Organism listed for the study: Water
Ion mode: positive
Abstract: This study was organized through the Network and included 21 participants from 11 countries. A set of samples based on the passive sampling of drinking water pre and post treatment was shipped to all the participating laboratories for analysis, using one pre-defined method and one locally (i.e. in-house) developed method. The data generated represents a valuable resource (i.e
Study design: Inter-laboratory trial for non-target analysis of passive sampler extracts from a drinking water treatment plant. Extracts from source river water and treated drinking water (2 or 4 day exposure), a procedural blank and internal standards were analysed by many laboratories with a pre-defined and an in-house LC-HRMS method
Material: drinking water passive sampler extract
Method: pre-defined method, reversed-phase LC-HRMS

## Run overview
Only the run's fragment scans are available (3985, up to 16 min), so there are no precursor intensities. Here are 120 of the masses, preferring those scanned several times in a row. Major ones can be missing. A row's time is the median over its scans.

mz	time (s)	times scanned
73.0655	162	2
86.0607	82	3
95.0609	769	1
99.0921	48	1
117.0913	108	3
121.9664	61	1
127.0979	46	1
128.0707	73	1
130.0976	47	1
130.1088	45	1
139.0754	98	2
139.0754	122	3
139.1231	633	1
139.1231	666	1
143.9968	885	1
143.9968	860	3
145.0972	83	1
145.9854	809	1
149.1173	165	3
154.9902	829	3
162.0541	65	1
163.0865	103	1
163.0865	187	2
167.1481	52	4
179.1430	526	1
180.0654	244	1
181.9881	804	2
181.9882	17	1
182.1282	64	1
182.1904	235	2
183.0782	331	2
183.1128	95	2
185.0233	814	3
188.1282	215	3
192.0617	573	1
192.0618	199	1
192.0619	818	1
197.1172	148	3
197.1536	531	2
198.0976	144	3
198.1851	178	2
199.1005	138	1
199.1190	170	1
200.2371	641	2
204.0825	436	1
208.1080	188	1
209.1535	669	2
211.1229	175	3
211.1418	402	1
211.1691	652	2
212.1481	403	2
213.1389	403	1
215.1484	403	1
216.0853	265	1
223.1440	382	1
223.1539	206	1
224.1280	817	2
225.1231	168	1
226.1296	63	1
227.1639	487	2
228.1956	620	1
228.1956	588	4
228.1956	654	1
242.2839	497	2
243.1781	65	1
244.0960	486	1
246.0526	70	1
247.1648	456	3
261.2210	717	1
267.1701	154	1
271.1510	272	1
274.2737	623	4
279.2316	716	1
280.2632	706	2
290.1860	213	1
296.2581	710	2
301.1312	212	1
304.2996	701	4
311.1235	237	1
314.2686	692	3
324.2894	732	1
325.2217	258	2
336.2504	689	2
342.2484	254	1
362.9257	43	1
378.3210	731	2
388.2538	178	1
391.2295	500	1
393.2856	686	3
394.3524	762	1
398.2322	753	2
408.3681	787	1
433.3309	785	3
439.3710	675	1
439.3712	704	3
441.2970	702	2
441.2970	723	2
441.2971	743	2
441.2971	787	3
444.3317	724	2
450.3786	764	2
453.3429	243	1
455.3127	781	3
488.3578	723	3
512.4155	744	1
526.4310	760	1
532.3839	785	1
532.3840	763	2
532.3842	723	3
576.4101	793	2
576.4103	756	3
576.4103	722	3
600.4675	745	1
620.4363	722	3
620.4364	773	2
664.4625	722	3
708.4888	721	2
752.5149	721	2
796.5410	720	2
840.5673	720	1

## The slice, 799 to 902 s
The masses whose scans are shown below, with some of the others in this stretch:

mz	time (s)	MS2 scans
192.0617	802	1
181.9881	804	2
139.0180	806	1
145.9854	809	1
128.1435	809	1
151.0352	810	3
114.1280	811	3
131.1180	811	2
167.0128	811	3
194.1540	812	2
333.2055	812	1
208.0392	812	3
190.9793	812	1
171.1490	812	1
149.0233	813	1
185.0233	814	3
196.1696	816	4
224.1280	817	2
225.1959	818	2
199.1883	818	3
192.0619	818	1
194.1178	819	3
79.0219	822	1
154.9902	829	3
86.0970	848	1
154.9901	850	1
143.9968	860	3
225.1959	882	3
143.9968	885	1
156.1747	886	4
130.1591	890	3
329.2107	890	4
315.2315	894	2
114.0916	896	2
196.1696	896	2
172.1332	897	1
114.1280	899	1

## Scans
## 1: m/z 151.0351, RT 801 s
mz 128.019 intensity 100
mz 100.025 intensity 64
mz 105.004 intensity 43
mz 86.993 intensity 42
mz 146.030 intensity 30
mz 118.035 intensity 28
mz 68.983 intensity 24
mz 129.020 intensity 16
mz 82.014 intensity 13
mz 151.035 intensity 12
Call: Reads as magnesium adduct ion (MgC5H7N2O2+). Estimated probability 0.79.

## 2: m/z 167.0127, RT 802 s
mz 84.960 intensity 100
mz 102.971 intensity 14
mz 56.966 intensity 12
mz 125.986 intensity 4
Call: Reads as inorganic or metal-containing ion. Estimated probability 0.80.

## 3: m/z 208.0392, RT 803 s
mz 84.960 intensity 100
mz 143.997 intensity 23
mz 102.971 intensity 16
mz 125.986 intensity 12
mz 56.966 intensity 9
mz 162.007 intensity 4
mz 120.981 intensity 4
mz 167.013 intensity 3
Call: Reads as inorganic or metal-containing ion. Estimated probability 0.80.

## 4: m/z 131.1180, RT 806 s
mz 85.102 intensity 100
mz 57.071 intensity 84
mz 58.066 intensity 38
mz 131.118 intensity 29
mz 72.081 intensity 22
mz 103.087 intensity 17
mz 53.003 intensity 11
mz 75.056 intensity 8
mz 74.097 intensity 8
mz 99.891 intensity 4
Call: Ion C6H15N2O+, likely [M+H]+ of C6H14N2O; structure open. Estimated probability 0.92.
Peaks:
  131.118 = precursor
  103.087 = C4H11N2O+ (C2H4 lost)
  75.056 = C2H7N2O+ (C4H8 lost)
  74.097 = C4H12N+ (C2H3NO lost)
  72.081 = C4H10N+ (C2H5NO lost)
  58.066 = C3H8N+ (C3H7NO lost)
  57.071 = C4H9+ (C2H6N2O lost)
  53.003 = C3HO+
Possible structures for C6H14N2O [M+H]+ (probability):
  N-butyl-N-ethylnitrous amide, CCCCN(CC)N=O: 31%
  none of these: 69%

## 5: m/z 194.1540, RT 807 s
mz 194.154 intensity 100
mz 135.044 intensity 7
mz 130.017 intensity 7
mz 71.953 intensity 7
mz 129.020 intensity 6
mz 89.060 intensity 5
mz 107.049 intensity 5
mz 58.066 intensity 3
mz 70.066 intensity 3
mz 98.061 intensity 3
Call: Best ion formula, uncertain: C12H20NO+. This spectrum alone may not be enough to confirm it.

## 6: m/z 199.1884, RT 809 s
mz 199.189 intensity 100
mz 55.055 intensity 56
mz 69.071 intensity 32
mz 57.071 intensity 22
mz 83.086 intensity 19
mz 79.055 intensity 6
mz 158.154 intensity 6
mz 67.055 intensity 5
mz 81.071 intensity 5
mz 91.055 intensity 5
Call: Formula: undetermined. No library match.

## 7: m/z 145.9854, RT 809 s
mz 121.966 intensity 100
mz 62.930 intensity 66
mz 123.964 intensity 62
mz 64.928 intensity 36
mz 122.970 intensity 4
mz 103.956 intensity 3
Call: Reads as inorganic or metal-containing ion. Estimated probability 0.80.

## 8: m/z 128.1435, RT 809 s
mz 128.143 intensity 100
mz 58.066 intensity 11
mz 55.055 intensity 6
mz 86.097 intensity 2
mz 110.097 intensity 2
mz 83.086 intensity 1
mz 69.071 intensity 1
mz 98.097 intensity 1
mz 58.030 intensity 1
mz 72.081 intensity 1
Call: Ion C8H18N+, likely [M+H]+ of C8H17N; structure open. Estimated probability 0.85.
Peaks:
  128.143 = precursor
  98.097 = C6H12N+ (C2H6 lost)
  86.097 = C5H12N+ (C3H6 lost)
  83.086 = C6H11+ (C2H7N lost)
  72.081 = C4H10N+ (C4H8 lost)
  69.071 = C5H9+ (C3H9N lost)
  58.066 = C3H8N+ (C5H10 lost)
  55.055 = C4H7+ (C4H11N lost)
Possible structures for C8H17N [M+H]+ (probability):
  N-ethylhex-2-en-1-amine, CCCC=CCNCC: 21%
  N-Ethyl-hexahydro-1H-azepine, CCN1CCCCCC1: 5%
  N-Ethylcyclohexylamine, CCNC1CCCCC1: 3%
  none of these: 71%

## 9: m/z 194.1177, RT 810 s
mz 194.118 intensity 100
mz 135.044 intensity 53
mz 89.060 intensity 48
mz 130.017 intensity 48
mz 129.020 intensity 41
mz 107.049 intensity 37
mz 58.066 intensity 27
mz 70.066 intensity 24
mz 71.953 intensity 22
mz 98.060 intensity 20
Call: Best ion formula, uncertain: C11H16NO2+. Estimated probability 0.72.
Peaks:
  194.118 = precursor
  135.044 = C8H7O2+ (C3H9N lost)
  107.049 = C7H7O+ (C4H9NO lost)
  98.060 = C5H8NO+ (C6H8O lost)
  70.066 = C4H8N+
  58.066 = C3H8N+

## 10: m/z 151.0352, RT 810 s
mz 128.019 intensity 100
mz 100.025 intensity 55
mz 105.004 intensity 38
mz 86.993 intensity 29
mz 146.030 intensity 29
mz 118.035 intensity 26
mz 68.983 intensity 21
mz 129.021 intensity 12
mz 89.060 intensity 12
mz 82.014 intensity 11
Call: Reads as magnesium adduct ion (MgC5H7N2O2+). Estimated probability 0.79.

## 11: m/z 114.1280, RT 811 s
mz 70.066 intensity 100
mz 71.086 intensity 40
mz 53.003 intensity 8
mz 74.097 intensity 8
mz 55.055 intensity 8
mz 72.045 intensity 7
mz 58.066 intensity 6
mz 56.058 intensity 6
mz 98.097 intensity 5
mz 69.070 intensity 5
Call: Best ion formula, uncertain: C7H16N+. Estimated probability 0.67.
Peaks:
  98.097 = C6H12N+ (CH4 lost)
  74.097 = C4H12N+ (C3H4 lost)
  71.086 = C5H11+ (C2H5N lost)
  70.066 = C4H8N+ (C3H8 lost)
  69.070 = C5H9+ (C2H7N lost)
  58.066 = C3H8N+ (C4H8 lost)
  55.055 = C4H7+ (C3H9N lost)

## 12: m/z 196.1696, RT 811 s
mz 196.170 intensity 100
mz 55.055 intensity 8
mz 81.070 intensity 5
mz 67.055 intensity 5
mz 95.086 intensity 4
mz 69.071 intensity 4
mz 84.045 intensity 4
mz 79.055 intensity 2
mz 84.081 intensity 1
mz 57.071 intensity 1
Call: Ion C12H22NO+, likely [M+H]+ of C12H21NO; structure open. Estimated probability 0.75.
Peaks:
  196.170 = precursor
  95.086 = C7H11+
  84.081 = C5H10N+
  84.045 = C4H6NO+
  81.070 = C6H9+
  79.055 = C6H7+
  69.071 = C5H9+
  67.055 = C5H7+
  57.071 = C4H9+
  55.055 = C4H7+
Possible structures for C12H21NO [M+H]+ (probability):
  5-[(E)-oct-1-enyl]pyrrolidin-2-one, CCCCCCC=CC1CCC(=O)N1: 17%
  none of these: 83%

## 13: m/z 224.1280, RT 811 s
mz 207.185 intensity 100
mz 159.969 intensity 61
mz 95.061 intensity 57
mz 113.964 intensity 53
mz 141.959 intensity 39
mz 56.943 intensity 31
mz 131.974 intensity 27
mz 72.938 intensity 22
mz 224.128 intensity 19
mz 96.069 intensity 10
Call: Best ion formula, uncertain: C12H18NO3+. This spectrum alone may not be enough to confirm it. Some main peaks are unassigned, so the spectrum may be mixed.

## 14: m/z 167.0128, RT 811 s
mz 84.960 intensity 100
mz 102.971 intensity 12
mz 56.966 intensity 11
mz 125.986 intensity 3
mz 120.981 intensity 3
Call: Reads as inorganic or metal-containing ion. Estimated probability 0.80.

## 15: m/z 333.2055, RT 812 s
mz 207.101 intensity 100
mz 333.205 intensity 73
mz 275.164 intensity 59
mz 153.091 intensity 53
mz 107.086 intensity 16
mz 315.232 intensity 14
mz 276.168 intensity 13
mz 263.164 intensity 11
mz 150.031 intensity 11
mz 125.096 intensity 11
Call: [M+H]+ of C20H28O4; a weak lead is Cannabichromanon, CCCCCc1cc(O)c2c(c1)OC(C)(C)C(CCC(C)=O)C2=O or something close to it. Estimated probability 0.52. Class: Benzopyrans.
Peaks:
  333.205 = precursor
  275.164 = C17H23O3+ (C3H6O lost)
  207.101 = C12H15O3+
  153.091 = C9H13O2+
  150.031 = C8H6O3+•
  125.096 = C8H13O+
  107.086 = C8H11+
Possible structures for C20H28O4 [M+H]+ (probability):
  Cannabichromanon, CCCCCc1cc(O)c2c(c1)OC(C)(C)C(CCC(C)=O)C2=O: 33%
  none of these: 67%

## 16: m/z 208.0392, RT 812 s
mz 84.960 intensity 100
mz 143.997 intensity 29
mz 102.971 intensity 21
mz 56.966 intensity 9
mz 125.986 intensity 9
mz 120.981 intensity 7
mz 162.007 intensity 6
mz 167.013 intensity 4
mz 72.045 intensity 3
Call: Reads as inorganic or metal-containing ion. Estimated probability 0.80.

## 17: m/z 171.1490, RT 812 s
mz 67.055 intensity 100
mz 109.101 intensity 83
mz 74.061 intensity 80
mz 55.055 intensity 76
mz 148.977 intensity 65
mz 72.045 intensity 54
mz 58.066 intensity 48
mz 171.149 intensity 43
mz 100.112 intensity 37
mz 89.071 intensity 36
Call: Ion C9H19N2O+, likely [M+H]+ of C9H18N2O; structure open. Estimated probability 0.82.
Peaks:
  171.149 = precursor
  109.101 = C8H13+ (CH6N2O lost)
  100.112 = C6H14N+ (C3H5NO lost)
  89.071 = C3H9N2O+ (C6H10 lost)
  74.061 = C3H8NO+ (C6H11N lost)
  72.045 = C3H6NO+ (C6H13N lost)
  67.055 = C5H7+
  58.066 = C3H8N+
  55.055 = C4H7+

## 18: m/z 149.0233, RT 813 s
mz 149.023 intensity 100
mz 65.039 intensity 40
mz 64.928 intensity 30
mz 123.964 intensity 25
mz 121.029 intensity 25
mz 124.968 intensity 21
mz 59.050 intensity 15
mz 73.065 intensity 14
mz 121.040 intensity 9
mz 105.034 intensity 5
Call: The ion is C8H5O3+.

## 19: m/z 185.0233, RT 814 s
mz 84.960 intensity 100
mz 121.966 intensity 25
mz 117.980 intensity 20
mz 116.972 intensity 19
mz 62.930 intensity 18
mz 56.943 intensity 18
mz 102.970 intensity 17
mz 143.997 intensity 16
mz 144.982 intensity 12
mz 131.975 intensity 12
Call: Reads as inorganic or metal-containing ion. A better scan would help confirm this. Estimated probability 0.78.

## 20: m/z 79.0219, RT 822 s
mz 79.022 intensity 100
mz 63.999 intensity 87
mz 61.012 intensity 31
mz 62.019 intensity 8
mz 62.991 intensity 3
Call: Best ion formula, uncertain: C2H7OS+. Estimated probability 0.90.
Peaks:
  79.022 = precursor
  61.012 = C2H5S+ (H2O lost)
Possible structures for C2H6OS [M+H]+ (probability):
  Dimethyl sulfoxide, C[S+](C)[O-]: 20%
  2-Mercaptoethanol, OCCS: 4%
  none of these: 76%

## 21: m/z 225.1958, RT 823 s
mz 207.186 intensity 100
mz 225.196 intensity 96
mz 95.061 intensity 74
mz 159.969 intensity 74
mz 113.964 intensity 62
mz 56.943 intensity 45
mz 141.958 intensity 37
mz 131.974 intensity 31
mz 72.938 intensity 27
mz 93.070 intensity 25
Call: Ion C13H25N2O+, likely [M+H]+ of C13H24N2O; structure open.

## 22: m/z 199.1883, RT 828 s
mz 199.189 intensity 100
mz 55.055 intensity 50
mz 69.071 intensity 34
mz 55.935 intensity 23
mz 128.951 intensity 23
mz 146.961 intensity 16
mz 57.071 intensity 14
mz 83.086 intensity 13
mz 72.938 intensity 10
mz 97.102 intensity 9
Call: Formula: undetermined. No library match.

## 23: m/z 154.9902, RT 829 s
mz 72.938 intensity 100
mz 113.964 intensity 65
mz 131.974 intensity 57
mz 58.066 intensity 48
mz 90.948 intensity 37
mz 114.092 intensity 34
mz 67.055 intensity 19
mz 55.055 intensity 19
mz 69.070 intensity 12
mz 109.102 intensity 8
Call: Reads as iron adduct ion (FeC4H7N2O+). Estimated probability 0.93.

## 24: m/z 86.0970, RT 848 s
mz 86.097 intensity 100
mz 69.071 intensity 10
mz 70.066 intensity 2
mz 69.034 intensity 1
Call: The ion is C5H12N+. Estimated probability 0.91.
Peaks:
  86.097 = precursor
  70.066 = C4H8N+ (CH4 lost)
  69.071 = C5H9+ (NH3 lost)

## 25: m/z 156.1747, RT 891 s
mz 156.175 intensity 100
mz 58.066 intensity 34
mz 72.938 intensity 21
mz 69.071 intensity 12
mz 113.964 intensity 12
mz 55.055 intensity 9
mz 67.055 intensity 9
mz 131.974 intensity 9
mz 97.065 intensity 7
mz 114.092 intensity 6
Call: The ion is C10H22N+. Estimated probability 0.90.
Peaks:
  156.175 = precursor
  69.071 = C5H9+ (C5H13N lost)
  67.055 = C5H7+
  58.066 = C3H8N+ (C7H14 lost)
  55.055 = C4H7+

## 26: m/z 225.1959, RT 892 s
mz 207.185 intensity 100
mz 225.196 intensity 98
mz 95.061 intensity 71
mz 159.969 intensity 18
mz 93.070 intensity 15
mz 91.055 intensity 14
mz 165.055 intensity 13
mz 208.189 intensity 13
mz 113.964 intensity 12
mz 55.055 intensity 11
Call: Ion C13H25N2O+, likely [M+H]+ of C13H24N2O; structure open. Estimated probability 0.87.
Peaks:
  225.196 = precursor
  207.185 = C13H23N2+ (H2O lost)
  95.061 = C5H7N2+
  93.070 = C7H9+
  91.055 = C7H7+
  55.055 = C4H7+
Possible structures for C13H24N2O [M+H]+ (probability):
  1-(1H-imidazol-2-yl)decan-1-ol, CCCCCCCCCC(O)c1ncc[nH]1: 10%
  1-(1H-imidazol-2-yl)decan-2-ol, CCCCCCCCC(O)Cc1ncc[nH]1: 5%
  none of these: 85%

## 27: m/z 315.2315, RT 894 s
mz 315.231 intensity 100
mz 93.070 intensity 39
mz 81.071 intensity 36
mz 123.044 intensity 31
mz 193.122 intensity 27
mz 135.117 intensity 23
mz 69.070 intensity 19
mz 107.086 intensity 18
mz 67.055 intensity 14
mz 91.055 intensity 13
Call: Ion C21H31O2+, likely [M+H]+ of C21H30O2; structure open. Estimated probability 0.97.
Peaks:
  315.231 = precursor
  193.122 = C12H17O2+
  135.117 = C10H15+
  123.044 = C7H7O2+
  107.086 = C8H11+
  93.070 = C7H9+
  91.055 = C7H7+
  81.071 = C6H9+
  69.070 = C5H9+
  67.055 = C5H7+
Possible structures for C21H30O2 [M+H]+ (probability):
  delta9-Tetrahydrocannabinol, CCCCCc1cc(O)c2c(c1)OC(C)(C)C1CCC(C)=CC21: 16%
  Cannabidiol, C=C(C)C1CCC(C)=CC1c1c(O)cc(CCCCC)cc1O: 14%
  C=C(C)C1CC(C)C=CC1c1c(O)cc(CCCCC)cc1O: 4%
  C=C(C)C1CCC=C(C)C1c1c(O)cc(CCCCC)cc1O: 4%
  none of these: 62%

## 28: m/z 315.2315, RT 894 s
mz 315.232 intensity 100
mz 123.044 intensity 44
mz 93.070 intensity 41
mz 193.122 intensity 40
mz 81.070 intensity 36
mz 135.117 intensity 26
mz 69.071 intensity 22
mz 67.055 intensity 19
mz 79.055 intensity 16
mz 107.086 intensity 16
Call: Ion C21H31O2+, likely [M+H]+ of C21H30O2; structure open. Estimated probability 0.97.
Peaks:
  315.232 = precursor
  193.122 = C12H17O2+
  135.117 = C10H15+
  123.044 = C7H7O2+
  107.086 = C8H11+
  93.070 = C7H9+
  81.070 = C6H9+
  79.055 = C6H7+
  69.071 = C5H9+
  67.055 = C5H7+
Possible structures for C21H30O2 [M+H]+ (probability):
  delta9-Tetrahydrocannabinol, CCCCCc1cc(O)c2c(c1)OC(C)(C)C1CCC(C)=CC21: 16%
  Cannabidiol, C=C(C)C1CCC(C)=CC1c1c(O)cc(CCCCC)cc1O: 14%
  C=C(C)C1CC(C)C=CC1c1c(O)cc(CCCCC)cc1O: 4%
  C=C(C)C1CCC=C(C)C1c1c(O)cc(CCCCC)cc1O: 4%
  none of these: 62%

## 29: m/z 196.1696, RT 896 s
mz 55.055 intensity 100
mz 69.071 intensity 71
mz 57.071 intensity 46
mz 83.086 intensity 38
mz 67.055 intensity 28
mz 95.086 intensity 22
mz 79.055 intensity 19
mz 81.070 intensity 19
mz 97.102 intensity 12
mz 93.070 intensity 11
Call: The ion is C12H22NO+. Estimated probability 1.00.
Peaks:
  97.102 = C7H13+ (C5H9NO lost)
  95.086 = C7H11+
  93.070 = C7H9+
  83.086 = C6H11+
  81.070 = C6H9+
  79.055 = C6H7+
  69.071 = C5H9+
  67.055 = C5H7+
  57.071 = C4H9+
  55.055 = C4H7+

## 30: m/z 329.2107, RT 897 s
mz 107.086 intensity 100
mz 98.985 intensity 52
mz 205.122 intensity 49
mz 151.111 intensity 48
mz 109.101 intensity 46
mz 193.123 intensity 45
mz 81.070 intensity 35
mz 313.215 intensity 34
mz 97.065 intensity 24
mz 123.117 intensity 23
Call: The ion is C21H29O3+. Estimated probability 0.98.
Peaks:
  205.122 = C13H17O2+
  193.123 = C12H17O2+
  151.111 = C10H15O+
  123.117 = C9H15+
  109.101 = C8H13+
  107.086 = C8H11+
  97.065 = C6H9O+
  81.070 = C6H9+

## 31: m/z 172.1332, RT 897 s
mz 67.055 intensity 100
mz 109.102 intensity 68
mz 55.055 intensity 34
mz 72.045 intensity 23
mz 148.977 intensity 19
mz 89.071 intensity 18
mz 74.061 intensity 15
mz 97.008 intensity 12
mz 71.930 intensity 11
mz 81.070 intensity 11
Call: The ion is C9H18NO2+. Estimated probability 1.00.
Peaks:
  109.102 = C8H13+ (CH5NO2 lost)
  81.070 = C6H9+ (C3H9NO2 lost)
  67.055 = C5H7+
  55.055 = C4H7+

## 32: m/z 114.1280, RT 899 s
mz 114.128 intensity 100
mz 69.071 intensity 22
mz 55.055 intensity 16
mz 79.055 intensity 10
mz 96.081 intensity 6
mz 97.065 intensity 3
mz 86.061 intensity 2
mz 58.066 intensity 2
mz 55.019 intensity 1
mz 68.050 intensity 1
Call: The ion is C7H16N+. Estimated probability 1.00.
Peaks:
  114.128 = precursor
  69.071 = C5H9+ (C2H7N lost)
  58.066 = C3H8N+ (C4H8 lost)
  55.055 = C4H7+ (C3H9N lost)

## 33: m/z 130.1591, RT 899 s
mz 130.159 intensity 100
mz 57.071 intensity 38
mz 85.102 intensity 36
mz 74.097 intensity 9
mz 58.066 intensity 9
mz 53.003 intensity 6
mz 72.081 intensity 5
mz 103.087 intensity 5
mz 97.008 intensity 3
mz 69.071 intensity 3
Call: The ion is C8H20N+. Estimated probability 0.97. Class: Organonitrogen compounds.
Peaks:
  130.159 = precursor
  85.102 = C6H13+ (C2H7N lost)
  74.097 = C4H12N+ (C4H8 lost)
  72.081 = C4H10N+ (C4H10 lost)
  69.071 = C5H9+
  58.066 = C3H8N+ (C5H12 lost)
  57.071 = C4H9+ (C4H11N lost)

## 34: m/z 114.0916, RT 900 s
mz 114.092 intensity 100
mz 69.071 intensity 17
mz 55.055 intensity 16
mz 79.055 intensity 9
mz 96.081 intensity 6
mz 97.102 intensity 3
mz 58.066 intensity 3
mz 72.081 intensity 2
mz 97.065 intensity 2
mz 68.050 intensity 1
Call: [M+H]+ of C6H11NO; probably Caprolactam, OC1=NCCCCC1 or a near isomer. Estimated probability 0.73.
Peaks:
  114.092 = precursor
  97.065 = C6H9O+ (NH3 lost)
  96.081 = C6H10N+ (H2O lost)
  79.055 = C6H7+ (H2O + NH3 lost)
  72.081 = C4H10N+ (C2H2O lost)
  69.071 = C5H9+ (CH3NO lost)
  68.050 = C4H6N+ (C2H6O lost)
  58.066 = C3H8N+ (C3H4O lost)
  55.055 = C4H7+ (C2H5NO lost)
Possible structures for C6H11NO [M+H]+ (probability):
  Caprolactam, OC1=NCCCCC1: 35%
  Cyclohexanone oxime, ON=C1CCCCC1: 7%
  none of these: 58%

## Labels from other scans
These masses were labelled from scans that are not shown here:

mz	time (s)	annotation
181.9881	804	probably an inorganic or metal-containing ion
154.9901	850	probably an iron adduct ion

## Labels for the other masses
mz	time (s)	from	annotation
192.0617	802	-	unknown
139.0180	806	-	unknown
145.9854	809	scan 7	probably an inorganic or metal-containing ion
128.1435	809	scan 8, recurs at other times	probably C8H17N [M+H]+ (perhaps background, or a peak's tail)
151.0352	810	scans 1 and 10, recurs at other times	probably a magnesium adduct ion (perhaps background, or a peak's tail)
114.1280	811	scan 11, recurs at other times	tentatively C7H16N+ (perhaps background, or a peak's tail)
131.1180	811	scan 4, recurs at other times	probably C6H14N2O [M+H]+ (perhaps background, or a peak's tail)
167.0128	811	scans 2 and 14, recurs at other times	probably an inorganic or metal-containing ion (perhaps background, or a peak's tail)
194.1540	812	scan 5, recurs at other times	tentatively C12H20NO+ (perhaps background, or a peak's tail)
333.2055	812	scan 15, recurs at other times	tentatively Cannabichromanon or an isomer, C20H28O4 [M+H]+ (perhaps background, or a peak's tail)
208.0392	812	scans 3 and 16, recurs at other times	probably an inorganic or metal-containing ion (perhaps background, or a peak's tail)
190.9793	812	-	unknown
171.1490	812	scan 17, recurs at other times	probably C9H18N2O [M+H]+ (perhaps background, or a peak's tail)
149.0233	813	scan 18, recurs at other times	probably C8H5O3+ (perhaps background, or a peak's tail)
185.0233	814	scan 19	probably an inorganic or metal-containing ion
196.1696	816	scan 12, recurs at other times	probably C12H21NO [M+H]+ (perhaps background, or a peak's tail)
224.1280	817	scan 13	tentatively C12H18NO3+ (the spectrum may be mixed)
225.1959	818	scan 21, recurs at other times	probably C13H24N2O [M+H]+ (perhaps background, or a peak's tail)
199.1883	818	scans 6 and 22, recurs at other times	unknown (perhaps background, or a peak's tail)
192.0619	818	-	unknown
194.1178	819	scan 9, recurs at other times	tentatively C11H16NO2+ (perhaps background, or a peak's tail)
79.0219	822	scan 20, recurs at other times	tentatively C2H7OS+ (perhaps background, or a peak's tail)
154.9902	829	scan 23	probably an iron adduct ion
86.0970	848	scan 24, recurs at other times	C5H12N+ (perhaps background, or a peak's tail)
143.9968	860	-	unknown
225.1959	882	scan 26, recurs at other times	probably C13H24N2O [M+H]+ (perhaps background, or a peak's tail)
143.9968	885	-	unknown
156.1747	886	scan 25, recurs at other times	C10H22N+ (perhaps background, or a peak's tail)
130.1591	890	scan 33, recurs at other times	C8H20N+ (perhaps background, or a peak's tail)
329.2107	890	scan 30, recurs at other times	C21H29O3+ (perhaps background, or a peak's tail)
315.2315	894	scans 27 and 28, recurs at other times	probably C21H30O2 [M+H]+ (perhaps background, or a peak's tail)
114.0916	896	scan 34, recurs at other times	likely Caprolactam or an isomer, C6H11NO [M+H]+, usually a lab contaminant (perhaps background, or a peak's tail)
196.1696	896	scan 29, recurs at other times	C12H22NO+ (perhaps background, or a peak's tail)
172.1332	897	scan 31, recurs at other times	C9H18NO2+ (perhaps background, or a peak's tail)
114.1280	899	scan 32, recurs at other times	C7H16N+ (perhaps background, or a peak's tail)